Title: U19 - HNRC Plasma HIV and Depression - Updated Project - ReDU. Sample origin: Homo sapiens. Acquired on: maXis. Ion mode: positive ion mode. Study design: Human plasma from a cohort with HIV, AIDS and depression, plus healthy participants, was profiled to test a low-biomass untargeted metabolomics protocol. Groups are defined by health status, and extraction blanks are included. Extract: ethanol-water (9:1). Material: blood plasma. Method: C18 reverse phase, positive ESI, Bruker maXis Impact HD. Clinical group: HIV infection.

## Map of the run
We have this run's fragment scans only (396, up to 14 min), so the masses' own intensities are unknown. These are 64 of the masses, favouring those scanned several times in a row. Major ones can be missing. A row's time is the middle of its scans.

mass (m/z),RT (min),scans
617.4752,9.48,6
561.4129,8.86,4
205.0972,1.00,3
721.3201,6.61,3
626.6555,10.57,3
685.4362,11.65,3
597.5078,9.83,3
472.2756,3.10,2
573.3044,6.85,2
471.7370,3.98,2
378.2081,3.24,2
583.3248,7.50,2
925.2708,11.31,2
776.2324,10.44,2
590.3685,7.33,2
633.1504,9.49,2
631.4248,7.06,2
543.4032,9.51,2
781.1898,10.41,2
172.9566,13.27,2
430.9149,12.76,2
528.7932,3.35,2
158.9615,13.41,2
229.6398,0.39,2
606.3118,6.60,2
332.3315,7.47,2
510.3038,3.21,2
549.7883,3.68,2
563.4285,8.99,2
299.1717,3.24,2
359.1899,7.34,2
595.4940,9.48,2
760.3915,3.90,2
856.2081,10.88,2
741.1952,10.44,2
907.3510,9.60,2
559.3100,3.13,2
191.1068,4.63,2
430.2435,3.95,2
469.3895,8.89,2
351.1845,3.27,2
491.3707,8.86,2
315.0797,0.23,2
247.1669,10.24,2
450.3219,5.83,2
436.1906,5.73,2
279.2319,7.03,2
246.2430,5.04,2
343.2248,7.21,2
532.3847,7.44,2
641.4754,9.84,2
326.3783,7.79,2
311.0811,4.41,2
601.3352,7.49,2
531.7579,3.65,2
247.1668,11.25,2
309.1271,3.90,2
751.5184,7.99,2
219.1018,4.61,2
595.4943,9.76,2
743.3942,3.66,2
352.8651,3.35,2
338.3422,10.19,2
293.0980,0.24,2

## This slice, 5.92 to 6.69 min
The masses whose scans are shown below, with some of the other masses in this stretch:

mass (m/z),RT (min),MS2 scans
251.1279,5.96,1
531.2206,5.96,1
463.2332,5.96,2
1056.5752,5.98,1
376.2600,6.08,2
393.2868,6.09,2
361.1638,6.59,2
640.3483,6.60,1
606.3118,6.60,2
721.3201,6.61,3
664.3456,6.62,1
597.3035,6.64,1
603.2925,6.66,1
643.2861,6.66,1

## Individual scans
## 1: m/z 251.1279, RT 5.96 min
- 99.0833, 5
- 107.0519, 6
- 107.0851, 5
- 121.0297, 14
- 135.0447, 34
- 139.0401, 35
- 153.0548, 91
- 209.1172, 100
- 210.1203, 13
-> Likely formula C14H18O4 ([M+H]+, ion C14H19O4+).
Assigned peaks:
- 209.1172 C12H17O3+ (C2H2O lost)
- 153.0548 C8H9O3+ (C6H10O lost)
- 135.0447 C8H7O2+
- 107.0851 C8H11+

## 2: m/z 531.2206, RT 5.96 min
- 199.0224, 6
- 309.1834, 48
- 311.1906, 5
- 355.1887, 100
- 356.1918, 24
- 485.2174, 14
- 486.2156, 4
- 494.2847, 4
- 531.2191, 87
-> Likely formula C26H36O10 ([M+Na]+, ion C26H36NaO10+).
Assigned peaks:
- 531.2191 precursor
- 355.1887 C20H28NaO4+

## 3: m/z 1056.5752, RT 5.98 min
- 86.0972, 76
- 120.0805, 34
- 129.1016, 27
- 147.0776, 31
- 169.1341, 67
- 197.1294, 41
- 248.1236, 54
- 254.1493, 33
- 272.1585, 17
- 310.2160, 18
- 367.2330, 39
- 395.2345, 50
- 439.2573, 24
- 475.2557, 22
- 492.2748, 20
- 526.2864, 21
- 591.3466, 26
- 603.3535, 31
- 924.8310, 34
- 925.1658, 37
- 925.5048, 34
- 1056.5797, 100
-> Small ions: 169.1341 C9H17N2O+, 120.0805 C8H10N+, 86.0972 C5H12N+. Often a marker: 120.0805 (phenylalanine immonium), 86.0972 (leucine or isoleucine immonium); isomers are possible. No formula scored well. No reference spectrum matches.

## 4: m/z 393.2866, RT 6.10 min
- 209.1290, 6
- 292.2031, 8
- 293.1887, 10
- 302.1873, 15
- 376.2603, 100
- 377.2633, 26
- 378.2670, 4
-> [M+NH4]+ of C21H33N3O3; best candidate, uncertain: CC(C)(C)C(=O)Nc1cc(NC(=O)C(C)(C)C)cc(NC(=O)C(C)(C)C)c1. Likely class: Benzene and substituted derivatives.
Assigned peaks:
- 376.2603 C21H34N3O3+ (NH3 lost)
- 302.1873 C19H26O3+•
- 209.1290 C11H17N2O2+
Structure candidates for C21H33N3O3 [M+NH4]+, most likely first:
- CC(C)(C)C(=O)Nc1cc(NC(=O)C(C)(C)C)cc(NC(=O)C(C)(C)C)c1 (0.67)
- N-[3,5-bis(2-methylbutanoylamino)phenyl]-2-methylbutanamide, CCC(C)C(=O)Nc1cc(NC(=O)C(C)CC)cc(NC(=O)C(C)CC)c1 (0.05)
- something else (0.28)

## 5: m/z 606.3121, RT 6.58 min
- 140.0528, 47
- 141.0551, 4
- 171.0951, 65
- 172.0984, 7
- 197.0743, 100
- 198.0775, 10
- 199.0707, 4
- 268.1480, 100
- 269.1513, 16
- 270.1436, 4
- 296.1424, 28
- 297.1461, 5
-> [M+H]+ of C33H43N5O4S, probably CC(C)c1nc(CN(C)C(=O)NC(C(=O)NC(Cc2ccccc2)CC2OC(=O)NC2Cc2ccccc2)C(C)C)cs1. Likely class: Carboxylic acids and derivatives.
Assigned peaks:
- 268.1480 C13H22N3OS+ (*C(NC(=O)N(C)Cc1csc(C(C)C)n1)C(C)C)
- 199.0707 C8H11N2O4+
- 197.0743 C9H13N2OS+ (*C(=O)N(C)Cc1csc(C(C)C)n1)
- 171.0951 C8H15N2S+ (*N(C)Cc1csc(C(C)C)n1)
- 140.0528 C7H10NS+ (*Cc1csc(C(C)C)n1)
Structure candidates for C33H43N5O4S [M+H]+, most likely first:
- CC(C)c1nc(CN(C)C(=O)NC(C(=O)NC(Cc2ccccc2)CC2OC(=O)NC2Cc2ccccc2)C(C)C)cs1 (0.77)
- something else (0.23)

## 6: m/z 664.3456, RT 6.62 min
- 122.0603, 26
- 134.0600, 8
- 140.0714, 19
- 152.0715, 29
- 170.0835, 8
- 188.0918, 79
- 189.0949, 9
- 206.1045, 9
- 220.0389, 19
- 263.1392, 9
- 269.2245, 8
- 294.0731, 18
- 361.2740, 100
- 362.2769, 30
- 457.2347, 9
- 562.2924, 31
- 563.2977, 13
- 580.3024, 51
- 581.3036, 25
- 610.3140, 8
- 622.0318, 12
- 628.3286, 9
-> Likely formula C31H54NO12P ([M+H]+, ion C31H55NO12P+).
Assigned peaks:
- 610.3140 C31H49NO9P+ (3 H2O lost)
- 580.3024 C30H47NO8P+
- 562.2924 C30H45NO7P+
- 457.2347 C23H38O7P+
- 361.2740 C23H37O3+
- 294.0731 C10H17NO7P+
- 263.1392 C12H24O4P+
- 188.0918 C8H14NO4+
- 140.0714 C7H10NO2+
- 134.0600 C8H8NO+
- 122.0603 C7H8NO+
Structure candidates for C31H54NO12P [M+H]+, most likely first:
- CCCCCC=CCC=CCC=CCC=CCCCC(=O)OC(CO)COP(=O)(O)OCCNCC1(O)OCC(O)C(O)C1O (in silico) (0.13)
- CCCCCC=CCC=CCC=CCC=CCCCC(=O)OCC(O)COP(=O)(O)OCCNCC1(O)OCC(O)C(O)C1O (in silico) (0.06)
- something else (0.81)

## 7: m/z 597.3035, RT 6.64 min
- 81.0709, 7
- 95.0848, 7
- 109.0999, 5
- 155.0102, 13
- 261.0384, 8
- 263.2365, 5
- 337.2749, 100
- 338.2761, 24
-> Tentatively the lipid LPI 18:2 (C27H49O12P, [M+H]+).
Assigned peaks:
- 337.2749 C21H37O3+
- 263.2365 C18H31O+
- 261.0384 C13H9O6+
- 155.0102 C3H8O5P+
- 95.0848 C7H11+

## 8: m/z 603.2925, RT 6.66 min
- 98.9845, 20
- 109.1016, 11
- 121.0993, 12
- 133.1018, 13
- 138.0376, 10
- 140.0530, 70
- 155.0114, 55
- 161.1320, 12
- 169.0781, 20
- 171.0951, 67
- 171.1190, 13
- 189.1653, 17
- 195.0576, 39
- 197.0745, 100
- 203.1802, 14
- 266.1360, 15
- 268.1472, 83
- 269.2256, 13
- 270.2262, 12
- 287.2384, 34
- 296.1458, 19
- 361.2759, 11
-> Tentative composition C29H48O11P+. This scan alone may not settle the call.

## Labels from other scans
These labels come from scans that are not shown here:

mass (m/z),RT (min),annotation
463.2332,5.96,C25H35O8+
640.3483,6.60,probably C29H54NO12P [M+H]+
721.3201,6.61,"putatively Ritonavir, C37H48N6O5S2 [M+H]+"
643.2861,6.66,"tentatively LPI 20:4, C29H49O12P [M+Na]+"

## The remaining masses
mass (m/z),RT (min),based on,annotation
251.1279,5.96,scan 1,probably C14H18O4 [M+H]+
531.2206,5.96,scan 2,probably C26H36O10 [M+Na]+
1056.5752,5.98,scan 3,unassigned
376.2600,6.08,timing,"probably [M+H]+ of the molecule that gives 393.2868 (C21H33N3O3), usually a lab contaminant"
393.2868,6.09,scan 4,"tentatively CC(C)(C)C(=O)Nc1cc(NC(=O)C(C)(C)C)cc(NC(=O)C(C)(C)C)c1, C21H33N3O3 [M+NH4]+, usually a lab contaminant"
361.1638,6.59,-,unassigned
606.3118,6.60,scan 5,"likely CC(C)c1nc(CN(C)C(=O)NC(C(=O)NC(Cc2ccccc2)CC2OC(=O)NC2Cc2ccccc2)C(C)C)cs1, C33H43N5O4S [M+H]+"
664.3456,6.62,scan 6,probably C31H54NO12P [M+H]+
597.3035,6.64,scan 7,"tentatively LPI 18:2, C27H49O12P [M+H]+"
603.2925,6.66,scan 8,tentatively C29H48O11P+

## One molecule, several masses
- At 6.09 min, 2 masses probably come from one molecule, tentatively CC(C)(C)C(=O)Nc1cc(NC(=O)C(C)(C)C)cc(NC(=O)C(C)(C)C)c1 (C21H33N3O3), usually a lab contaminant: 393.2868 [M+NH4]+ and 376.2600 [M+H]+.